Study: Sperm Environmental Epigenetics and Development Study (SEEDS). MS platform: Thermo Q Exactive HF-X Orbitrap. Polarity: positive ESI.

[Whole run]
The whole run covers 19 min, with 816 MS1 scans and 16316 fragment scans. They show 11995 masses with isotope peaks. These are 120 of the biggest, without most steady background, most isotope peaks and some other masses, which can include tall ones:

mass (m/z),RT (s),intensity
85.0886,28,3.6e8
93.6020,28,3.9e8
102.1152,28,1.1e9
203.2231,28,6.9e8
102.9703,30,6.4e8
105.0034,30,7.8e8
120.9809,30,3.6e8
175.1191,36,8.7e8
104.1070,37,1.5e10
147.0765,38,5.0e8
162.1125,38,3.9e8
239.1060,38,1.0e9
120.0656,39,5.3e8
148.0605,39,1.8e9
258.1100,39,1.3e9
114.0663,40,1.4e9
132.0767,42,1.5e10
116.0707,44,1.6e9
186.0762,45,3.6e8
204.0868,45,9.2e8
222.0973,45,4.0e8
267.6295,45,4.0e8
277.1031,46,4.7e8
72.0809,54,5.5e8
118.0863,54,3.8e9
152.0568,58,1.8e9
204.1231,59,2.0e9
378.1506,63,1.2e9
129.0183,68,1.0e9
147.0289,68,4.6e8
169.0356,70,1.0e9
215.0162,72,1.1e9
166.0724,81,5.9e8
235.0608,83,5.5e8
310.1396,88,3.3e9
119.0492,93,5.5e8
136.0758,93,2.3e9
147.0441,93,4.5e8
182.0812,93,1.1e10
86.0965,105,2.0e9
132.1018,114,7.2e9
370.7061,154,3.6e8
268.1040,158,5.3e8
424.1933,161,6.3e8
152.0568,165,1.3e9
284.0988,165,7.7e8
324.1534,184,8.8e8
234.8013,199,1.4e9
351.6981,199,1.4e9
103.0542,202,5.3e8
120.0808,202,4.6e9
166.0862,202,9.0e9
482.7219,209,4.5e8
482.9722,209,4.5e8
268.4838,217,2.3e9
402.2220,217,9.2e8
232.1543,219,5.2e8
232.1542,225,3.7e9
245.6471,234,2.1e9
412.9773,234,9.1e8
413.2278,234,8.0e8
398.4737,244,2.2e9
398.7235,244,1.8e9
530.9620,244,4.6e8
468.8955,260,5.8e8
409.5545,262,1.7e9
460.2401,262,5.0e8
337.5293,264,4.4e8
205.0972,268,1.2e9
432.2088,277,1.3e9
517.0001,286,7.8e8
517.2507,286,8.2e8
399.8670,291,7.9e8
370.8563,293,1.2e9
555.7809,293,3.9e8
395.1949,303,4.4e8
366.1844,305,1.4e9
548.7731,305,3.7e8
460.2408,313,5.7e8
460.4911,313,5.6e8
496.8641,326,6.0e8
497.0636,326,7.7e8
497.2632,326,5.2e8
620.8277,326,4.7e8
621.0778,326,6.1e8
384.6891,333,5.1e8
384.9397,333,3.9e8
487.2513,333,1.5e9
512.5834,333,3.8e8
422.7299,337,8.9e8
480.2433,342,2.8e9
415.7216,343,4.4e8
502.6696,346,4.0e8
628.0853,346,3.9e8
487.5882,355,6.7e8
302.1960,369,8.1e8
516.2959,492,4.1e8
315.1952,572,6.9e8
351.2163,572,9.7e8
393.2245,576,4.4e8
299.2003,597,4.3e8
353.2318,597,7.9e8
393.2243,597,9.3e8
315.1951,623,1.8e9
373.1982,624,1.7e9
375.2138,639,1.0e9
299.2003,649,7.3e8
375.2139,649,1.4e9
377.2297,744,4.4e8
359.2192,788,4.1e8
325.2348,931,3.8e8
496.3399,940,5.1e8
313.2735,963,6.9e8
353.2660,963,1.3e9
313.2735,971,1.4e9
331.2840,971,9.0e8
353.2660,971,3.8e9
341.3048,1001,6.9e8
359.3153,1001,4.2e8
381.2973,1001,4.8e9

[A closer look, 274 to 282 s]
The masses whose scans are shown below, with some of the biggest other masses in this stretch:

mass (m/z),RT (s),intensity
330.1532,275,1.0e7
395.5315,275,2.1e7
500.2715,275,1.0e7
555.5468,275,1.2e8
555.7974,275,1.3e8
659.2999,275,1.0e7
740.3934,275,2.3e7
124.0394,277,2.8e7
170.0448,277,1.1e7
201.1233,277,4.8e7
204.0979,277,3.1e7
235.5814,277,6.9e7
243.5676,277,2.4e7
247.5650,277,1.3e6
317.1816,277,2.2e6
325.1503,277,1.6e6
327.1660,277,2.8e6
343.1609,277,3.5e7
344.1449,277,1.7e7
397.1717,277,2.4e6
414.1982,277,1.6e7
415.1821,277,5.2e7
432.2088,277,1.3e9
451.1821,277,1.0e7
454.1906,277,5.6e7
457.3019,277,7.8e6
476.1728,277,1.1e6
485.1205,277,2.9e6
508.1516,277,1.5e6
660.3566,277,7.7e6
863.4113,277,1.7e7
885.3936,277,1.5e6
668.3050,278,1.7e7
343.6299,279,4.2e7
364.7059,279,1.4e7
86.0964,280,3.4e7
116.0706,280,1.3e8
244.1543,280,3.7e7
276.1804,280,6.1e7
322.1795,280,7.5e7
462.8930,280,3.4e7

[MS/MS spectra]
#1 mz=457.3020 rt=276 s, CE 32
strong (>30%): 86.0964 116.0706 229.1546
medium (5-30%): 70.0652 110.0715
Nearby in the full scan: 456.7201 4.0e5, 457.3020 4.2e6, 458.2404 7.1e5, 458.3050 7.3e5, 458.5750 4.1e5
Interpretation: The ion is C22H41N4O6+. Estimated probability 0.99. Likely class: Carboxylic acids and derivatives.
Annotated peaks:
70.0652: C4H8N+
86.0964: C5H12N+
110.0715: C5H8N3+
116.0706: C5H10NO2+
229.1546: C11H21N2O3+

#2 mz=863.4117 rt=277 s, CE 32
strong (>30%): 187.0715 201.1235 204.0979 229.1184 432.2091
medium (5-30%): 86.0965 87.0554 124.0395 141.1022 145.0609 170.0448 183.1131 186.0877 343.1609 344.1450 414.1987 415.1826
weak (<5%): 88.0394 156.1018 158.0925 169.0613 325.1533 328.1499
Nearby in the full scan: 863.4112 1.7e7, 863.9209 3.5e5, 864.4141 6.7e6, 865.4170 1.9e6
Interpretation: Tentative composition C34H59N10O16+. Estimated probability 0.87.
Ranked candidates for C17H29N5O8 [2M+H]+:
CC(C)CC(NC(=O)C(N)CC(=O)O)C(=O)NC(CC(N)=O)C(=O)NC(C)C(=O)O (in silico) 0.11
CCC(C)C(NC(=O)C(N)CC(=O)O)C(=O)NC(CC(N)=O)C(=O)NC(C)C(=O)O (in silico) 0.03
none of these 0.86
Annotated peaks:
86.0965: C5H12N+
87.0554: C3H7N2O+
88.0394: C3H6NO2+
124.0395: C6H6NO2+
141.1022: C7H13N2O+
145.0609: C5H9N2O3+
156.1018: C8H14NO2+
170.0448: C7H8NO4+
183.1131: C9H15N2O2+
186.0877: C7H12N3O3+
187.0715: C7H11N2O4+
201.1235: C9H17N2O3+
204.0979: C7H14N3O4+
229.1184: C10H17N2O4+

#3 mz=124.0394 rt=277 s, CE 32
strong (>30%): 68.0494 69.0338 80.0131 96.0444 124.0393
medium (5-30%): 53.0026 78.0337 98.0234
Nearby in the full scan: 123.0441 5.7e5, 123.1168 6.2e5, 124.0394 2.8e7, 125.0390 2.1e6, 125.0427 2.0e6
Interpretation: Appears at about the same time as scan 2, whose fragments include this mass, so it may be a piece formed before the scan. From this scan alone: The ion is C6H6NO2+. May be an in-source fragment. Estimated probability 1.00.
Annotated peaks:
53.0026: C3HO+ (C3H5NO lost)
68.0494: C4H6N+ (C2O2 lost)
69.0338: C4H5O+ (C2HNO lost)
78.0337: C5H4N+ (CH2O2 lost)
80.0131: C4H2NO+ (C2H4O lost)
96.0444: C5H6NO+ (CO lost)
98.0234: C4H4NO2+ (C2H2 lost)
124.0393: C6H6NO2+ (precursor)

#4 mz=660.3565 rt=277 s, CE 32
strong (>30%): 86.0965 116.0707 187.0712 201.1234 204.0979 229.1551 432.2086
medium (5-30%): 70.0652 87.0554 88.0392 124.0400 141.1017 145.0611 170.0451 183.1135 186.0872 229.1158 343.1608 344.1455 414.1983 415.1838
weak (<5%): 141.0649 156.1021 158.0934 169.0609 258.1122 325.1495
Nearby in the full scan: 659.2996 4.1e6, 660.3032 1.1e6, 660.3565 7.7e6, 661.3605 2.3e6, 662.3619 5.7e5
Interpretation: Small ions: 170.0451 C7H8NO4+, 145.0611 C5H9N2O3+, 116.0707 C5H10NO2+, 88.0392 C3H6NO2+, 87.0554 C3H7N2O+, 86.0965 C5H12N+, 70.0652 C4H8N+. Commonly read as 86.0965 (leucine or isoleucine immonium), though other structures fit.

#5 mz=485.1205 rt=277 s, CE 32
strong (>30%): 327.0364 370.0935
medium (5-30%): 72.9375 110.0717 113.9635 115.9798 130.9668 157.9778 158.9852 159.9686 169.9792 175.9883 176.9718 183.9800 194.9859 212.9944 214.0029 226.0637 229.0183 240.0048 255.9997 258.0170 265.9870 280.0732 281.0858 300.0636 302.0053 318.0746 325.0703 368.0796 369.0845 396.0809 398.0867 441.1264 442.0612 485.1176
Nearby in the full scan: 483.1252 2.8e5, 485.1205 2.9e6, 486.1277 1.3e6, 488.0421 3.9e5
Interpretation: Probably not a sample metabolite as such: iron adduct ion, FeC13H34N2O11Cl+. Estimated probability 0.61.

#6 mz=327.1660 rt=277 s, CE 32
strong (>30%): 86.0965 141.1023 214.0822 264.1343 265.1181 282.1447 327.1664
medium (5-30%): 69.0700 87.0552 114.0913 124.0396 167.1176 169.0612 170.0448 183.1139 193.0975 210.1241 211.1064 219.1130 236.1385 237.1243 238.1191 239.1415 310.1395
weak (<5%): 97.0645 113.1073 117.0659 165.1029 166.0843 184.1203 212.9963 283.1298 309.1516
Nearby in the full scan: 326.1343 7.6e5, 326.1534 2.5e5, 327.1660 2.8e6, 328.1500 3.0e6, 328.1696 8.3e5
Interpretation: The ion is C14H23N4O5+. Estimated probability 0.99.
Annotated peaks:
69.0700: C5H9+
86.0965: C5H12N+
87.0552: C3H7N2O+
113.1073: C6H13N2+
114.0913: C6H12NO+
124.0396: C6H6NO2+
141.1023: C7H13N2O+ (C7H10N2O4 lost)
167.1176: C9H15N2O+ (C5H8N2O4 lost)
169.0612: C7H9N2O3+ (C7H14N2O2 lost)
170.0448: C7H8NO4+ (C7H15N3O lost)
183.1139: C9H15N2O2+ (C5H8N2O3 lost)
193.0975: C10H13N2O2+ (C4H10N2O3 lost)
210.1241: C10H16N3O2+ (C4H7NO3 lost)
214.0822: C8H12N3O4+ (C6H11NO lost)
219.1130: C12H15N2O2+ (C2H8N2O3 lost)
237.1243: C12H17N2O3+ (C2H6N2O2 lost)
238.1191: C11H16N3O3+ (C3H7NO2 lost)
264.1343: C13H18N3O3+ (CH5NO2 lost)
265.1181: C13H17N2O4+ (CH6N2O lost)
282.1447: C13H20N3O4+ (CH3NO lost)
283.1298: C13H19N2O5+ (CH4N2 lost)
310.1395: C14H20N3O5+ (NH3 lost)
327.1664: C14H23N4O5+ (precursor)

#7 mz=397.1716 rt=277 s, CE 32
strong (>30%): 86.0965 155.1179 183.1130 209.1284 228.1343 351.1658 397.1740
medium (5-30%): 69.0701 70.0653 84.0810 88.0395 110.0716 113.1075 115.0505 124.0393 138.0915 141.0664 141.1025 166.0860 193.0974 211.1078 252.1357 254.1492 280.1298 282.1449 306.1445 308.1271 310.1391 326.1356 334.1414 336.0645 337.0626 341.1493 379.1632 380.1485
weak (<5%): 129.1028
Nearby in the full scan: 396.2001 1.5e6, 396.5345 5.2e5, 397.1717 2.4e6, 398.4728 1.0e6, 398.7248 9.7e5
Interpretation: Tentative composition C17H25N4O7+. Estimated probability 0.76.
Annotated peaks:
69.0701: C5H9+
70.0653: C4H8N+
84.0810: C5H10N+
86.0965: C5H12N+
88.0395: C3H6NO2+
110.0716: C5H8N3+
113.1075: C6H13N2+
115.0505: C4H7N2O2+
124.0393: C6H6NO2+
129.1028: C6H13N2O+
138.0915: C8H12NO+
141.0664: C6H9N2O2+
141.1025: C7H13N2O+
155.1179: C8H15N2O+
166.0860: C9H12NO2+
183.1130: C9H15N2O2+
193.0974: C10H13N2O2+
209.1284: C11H17N2O2+ (C6H8N2O5 lost)
211.1078: C10H15N2O3+ (C7H10N2O4 lost)
228.1343: C10H18N3O3+ (C7H7NO4 lost)
254.1492: C12H20N3O3+ (C5H5NO4 lost)
280.1298: C13H18N3O4+ (C4H7NO3 lost)
282.1449: C13H20N3O4+ (C4H5NO3 lost)
306.1445: C15H20N3O4+ (C2H5NO3 lost)
310.1391: C14H20N3O5+ (C3H5NO2 lost)
326.1356: C14H20N3O6+ (C3H5NO lost)
351.1658: C16H23N4O5+ (CH2O2 lost)
397.1740: C17H25N4O7+ (precursor)

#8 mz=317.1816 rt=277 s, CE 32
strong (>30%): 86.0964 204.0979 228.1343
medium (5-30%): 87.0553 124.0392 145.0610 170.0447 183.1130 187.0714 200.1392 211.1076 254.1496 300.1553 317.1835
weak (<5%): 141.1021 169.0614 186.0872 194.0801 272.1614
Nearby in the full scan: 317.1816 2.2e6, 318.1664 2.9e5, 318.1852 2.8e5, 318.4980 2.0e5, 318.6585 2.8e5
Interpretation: [M+H]+ of C13H24N4O5; a weak lead is Leu-Asn-Ala, CC(C)CC(N)C(=O)NC(CC(N)=O)C(=O)NC(C)C(=O)O or something close to it. Estimated probability 0.51.
Ranked candidates for C13H24N4O5 [M+H]+:
Leu-Asn-Ala, CC(C)CC(N)C(=O)NC(CC(N)=O)C(=O)NC(C)C(=O)O 0.16
Ile-Asn-Ala, CCC(C)C(N)C(=O)NC(CC(N)=O)C(=O)NC(C)C(=O)O 0.13
none of these 0.71
Annotated peaks:
86.0964: C5H12N+
87.0553: C3H7N2O+
124.0392: C6H6NO2+ (C7H19N3O3 lost)
145.0610: C5H9N2O3+ (C8H16N2O2 lost)
170.0447: C7H8NO4+ (C6H17N3O lost)
183.1130: C9H15N2O2+ (C4H10N2O3 lost)
187.0714: C7H11N2O4+ (C6H14N2O lost)
200.1392: C9H18N3O2+ (C4H7NO3 lost)
204.0979: C7H14N3O4+ (C6H11NO lost)
211.1076: C10H15N2O3+ (C3H10N2O2 lost)
228.1343: C10H18N3O3+ (C3H7NO2 lost)
254.1496: C12H20N3O3+ (CH5NO2 lost)
272.1614: C12H22N3O4+ (CH3NO lost)
300.1553: C13H22N3O5+ (NH3 lost)
317.1835: C13H25N4O5+ (precursor)

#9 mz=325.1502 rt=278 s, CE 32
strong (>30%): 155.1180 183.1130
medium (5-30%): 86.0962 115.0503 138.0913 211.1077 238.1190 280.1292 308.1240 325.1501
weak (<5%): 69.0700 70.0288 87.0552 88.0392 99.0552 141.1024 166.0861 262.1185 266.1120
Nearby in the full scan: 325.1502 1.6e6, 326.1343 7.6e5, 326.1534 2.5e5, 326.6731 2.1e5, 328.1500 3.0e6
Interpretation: The ion is C14H21N4O5+. Estimated probability 0.94.
Annotated peaks:
69.0700: C5H9+
86.0962: C5H12N+
88.0392: C3H6NO2+
115.0503: C4H7N2O2+
138.0913: C8H12NO+ (C6H9N3O4 lost)
155.1180: C8H15N2O+ (C6H6N2O4 lost)
183.1130: C9H15N2O2+ (C5H6N2O3 lost)
211.1077: C10H15N2O3+ (C4H6N2O2 lost)
238.1190: C11H16N3O3+ (C3H5NO2 lost)
280.1292: C13H18N3O4+ (CH3NO lost)
308.1240: C14H18N3O5+ (NH3 lost)
325.1501: C14H21N4O5+ (precursor)

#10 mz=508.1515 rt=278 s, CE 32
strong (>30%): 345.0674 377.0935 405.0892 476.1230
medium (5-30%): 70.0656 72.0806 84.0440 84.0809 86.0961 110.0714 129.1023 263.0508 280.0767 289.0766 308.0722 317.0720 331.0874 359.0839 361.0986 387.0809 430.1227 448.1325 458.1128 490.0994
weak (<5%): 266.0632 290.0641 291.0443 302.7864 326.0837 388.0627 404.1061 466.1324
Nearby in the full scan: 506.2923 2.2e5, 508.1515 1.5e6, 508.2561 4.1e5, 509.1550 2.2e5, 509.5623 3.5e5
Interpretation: Small ions: 129.1023 C6H13N2O+, 110.0714 C5H8N3+, 86.0961 C5H12N+, 84.0809 C5H10N+, 84.0440 C4H6NO+, 72.0806 C4H10N+, 70.0656 C4H8N+. Commonly read as 110.0714 (histidine immonium), though other structures fit.

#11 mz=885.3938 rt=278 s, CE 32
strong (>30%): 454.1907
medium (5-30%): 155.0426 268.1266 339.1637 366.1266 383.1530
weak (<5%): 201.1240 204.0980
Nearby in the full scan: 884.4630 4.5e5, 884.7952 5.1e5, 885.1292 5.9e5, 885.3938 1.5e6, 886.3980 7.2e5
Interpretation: Ion C34H58N10NaO16+, likely [2M+Na]+ of C17H29N5O8; structure open. Another ion of the same compound would help confirm this. Estimated probability 0.87.

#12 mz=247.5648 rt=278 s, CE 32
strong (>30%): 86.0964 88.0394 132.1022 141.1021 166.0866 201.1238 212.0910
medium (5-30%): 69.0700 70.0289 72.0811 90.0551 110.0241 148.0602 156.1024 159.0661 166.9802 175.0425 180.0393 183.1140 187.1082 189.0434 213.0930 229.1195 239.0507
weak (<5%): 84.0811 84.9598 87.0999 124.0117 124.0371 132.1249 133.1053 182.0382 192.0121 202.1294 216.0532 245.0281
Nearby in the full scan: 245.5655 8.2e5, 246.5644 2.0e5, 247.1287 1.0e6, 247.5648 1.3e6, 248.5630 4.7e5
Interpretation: No annotation.

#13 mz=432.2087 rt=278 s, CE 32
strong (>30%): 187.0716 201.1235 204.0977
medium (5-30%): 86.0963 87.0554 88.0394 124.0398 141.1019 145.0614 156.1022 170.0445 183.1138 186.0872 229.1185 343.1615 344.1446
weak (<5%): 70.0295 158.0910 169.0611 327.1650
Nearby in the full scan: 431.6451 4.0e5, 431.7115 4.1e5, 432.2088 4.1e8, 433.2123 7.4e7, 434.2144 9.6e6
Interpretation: Appears at about the same time as scan 11, and the two masses fit one molecule, C17H29N5O8, as [2M+Na]+ there and [M+H]+ here. The ion is then C17H30N5O8+.
Annotated peaks:
86.0963: C5H12N+
87.0554: C3H7N2O+
88.0394: C3H6NO2+
124.0398: C6H6NO2+
141.1019: C7H13N2O+
145.0614: C5H9N2O3+
156.1022: C8H14NO2+
170.0445: C7H8NO4+
183.1138: C9H15N2O2+
186.0872: C7H12N3O3+
187.0716: C7H11N2O4+
201.1235: C9H17N2O3+
204.0977: C7H14N3O4+
229.1185: C10H17N2O4+
343.1615: C14H23N4O6+ (C3H7NO2 lost)
344.1446: C14H22N3O7+ (C3H8N2O lost)

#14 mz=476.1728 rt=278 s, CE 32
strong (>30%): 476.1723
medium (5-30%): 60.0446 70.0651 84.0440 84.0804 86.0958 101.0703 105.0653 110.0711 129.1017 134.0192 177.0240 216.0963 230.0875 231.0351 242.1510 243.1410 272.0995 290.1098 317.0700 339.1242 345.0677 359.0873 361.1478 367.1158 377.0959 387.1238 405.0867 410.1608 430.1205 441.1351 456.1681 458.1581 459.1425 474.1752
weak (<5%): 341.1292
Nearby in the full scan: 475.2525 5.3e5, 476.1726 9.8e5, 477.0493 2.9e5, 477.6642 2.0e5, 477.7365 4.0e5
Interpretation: Comes out with scan 11, and the two masses fit one molecule, C17H29N5O8, as [2M+Na]+ there and [M+2Na-H]+ here. From this scan alone: Neutral losses: HF to 456.1681, H2O + NH3 to 441.1351. Small ions: 110.0711 C5H8N3+, 105.0653 C3H9N2O2+, 84.0804 C5H10N+, 84.0440 C4H6NO+, 70.0651 C4H8N+, 60.0446 C2H6NO+. Commonly read as 110.0711 (histidine immonium), 84.0804 (lysine or pipecolate immonium), 84.0440 (glutamate or glutamine fragment), though other structures fit.

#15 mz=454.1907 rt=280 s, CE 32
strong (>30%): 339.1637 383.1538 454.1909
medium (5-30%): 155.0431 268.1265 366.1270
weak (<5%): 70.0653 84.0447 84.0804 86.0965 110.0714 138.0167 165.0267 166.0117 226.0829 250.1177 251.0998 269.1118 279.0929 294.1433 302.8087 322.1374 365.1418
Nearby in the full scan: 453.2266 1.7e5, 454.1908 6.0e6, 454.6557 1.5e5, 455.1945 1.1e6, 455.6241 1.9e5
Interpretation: Appears at about the same time as scan 11, and together they fit one molecule, C17H29N5O8, as [2M+Na]+ there and [M+Na]+ here. That would make the ion C17H29N5NaO8+.
Annotated peaks:
70.0653: C4H8N+
110.0714: C5H8N3+
155.0431: C4H8N2NaO3+
165.0267: C5H6N2NaO3+
268.1265: C10H19N3NaO4+ (C7H10N2O4 lost)
269.1118: C10H18N2NaO5+ (C7H11N3O3 lost)
294.1433: C12H21N3NaO4+ (C5H8N2O4 lost)
322.1374: C13H21N3NaO5+ (C4H8N2O3 lost)
339.1637: C13H24N4NaO5+ (C4H5NO3 lost)
366.1270: C14H21N3NaO7+ (C3H8N2O lost)
383.1538: C14H24N4NaO7+ (C3H5NO lost)
454.1909: C17H29N5NaO8+ (precursor)

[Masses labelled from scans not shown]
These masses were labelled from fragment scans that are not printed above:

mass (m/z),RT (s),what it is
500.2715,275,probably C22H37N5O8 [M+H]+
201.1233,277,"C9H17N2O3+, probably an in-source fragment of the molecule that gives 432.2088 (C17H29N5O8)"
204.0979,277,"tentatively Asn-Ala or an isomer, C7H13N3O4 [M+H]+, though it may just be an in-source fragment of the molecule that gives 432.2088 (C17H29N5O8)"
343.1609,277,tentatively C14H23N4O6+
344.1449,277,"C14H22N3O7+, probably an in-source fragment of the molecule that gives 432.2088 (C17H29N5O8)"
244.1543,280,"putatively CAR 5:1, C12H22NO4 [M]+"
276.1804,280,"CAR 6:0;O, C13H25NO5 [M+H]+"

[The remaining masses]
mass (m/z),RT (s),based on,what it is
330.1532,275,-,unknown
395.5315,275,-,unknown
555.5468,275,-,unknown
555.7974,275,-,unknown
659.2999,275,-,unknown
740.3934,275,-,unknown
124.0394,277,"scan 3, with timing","C6H6NO2+, probably an in-source fragment of the molecule that gives 432.2088 (C17H29N5O8)"
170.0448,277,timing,probably an in-source fragment of the molecule that gives 432.2088 (C17H29N5O8)
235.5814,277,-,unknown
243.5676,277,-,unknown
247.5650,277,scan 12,unknown
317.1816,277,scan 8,"tentatively Leu-Asn-Ala or an isomer, C13H24N4O5 [M+H]+"
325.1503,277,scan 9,C14H21N4O5+
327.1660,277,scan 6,C14H23N4O5+
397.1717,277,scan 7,tentatively C17H25N4O7+
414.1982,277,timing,probably [M+H-H2O]+ of the molecule that gives 432.2088 (C17H29N5O8)
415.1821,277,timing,probably [M+H-NH3]+ of the molecule that gives 432.2088 (C17H29N5O8)
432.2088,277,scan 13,probably C17H29N5O8 [M+H]+
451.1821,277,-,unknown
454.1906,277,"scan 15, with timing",probably [M+Na]+ of the molecule that gives 432.2088 (C17H29N5O8)
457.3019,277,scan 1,C22H41N4O6+
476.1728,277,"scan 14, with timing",probably [M+2Na-H]+ of the molecule that gives 432.2088 (C17H29N5O8)
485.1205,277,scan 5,probably an iron adduct ion
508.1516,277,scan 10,unknown
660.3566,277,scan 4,unknown
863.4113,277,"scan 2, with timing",probably [2M+H]+ of the molecule that gives 432.2088 (C17H29N5O8)
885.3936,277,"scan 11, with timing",probably [2M+Na]+ of the molecule that gives 432.2088 (C17H29N5O8)
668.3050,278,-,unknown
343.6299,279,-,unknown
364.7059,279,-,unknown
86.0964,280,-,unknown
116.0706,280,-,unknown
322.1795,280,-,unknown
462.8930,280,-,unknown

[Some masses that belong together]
- At 277 s, 11 masses probably come from one molecule, C17H29N5O8: 432.2088 [M+H]+, 454.1906 [M+Na]+, 414.1982 [M+H-H2O]+, 476.1728 [M+2Na-H]+, 863.4113 [2M+H]+, 885.3936 [2M+Na]+, 415.1821 [M+H-NH3]+, 124.0394 fragment, 170.0448 fragment, 201.1233 fragment and 344.1449 fragment.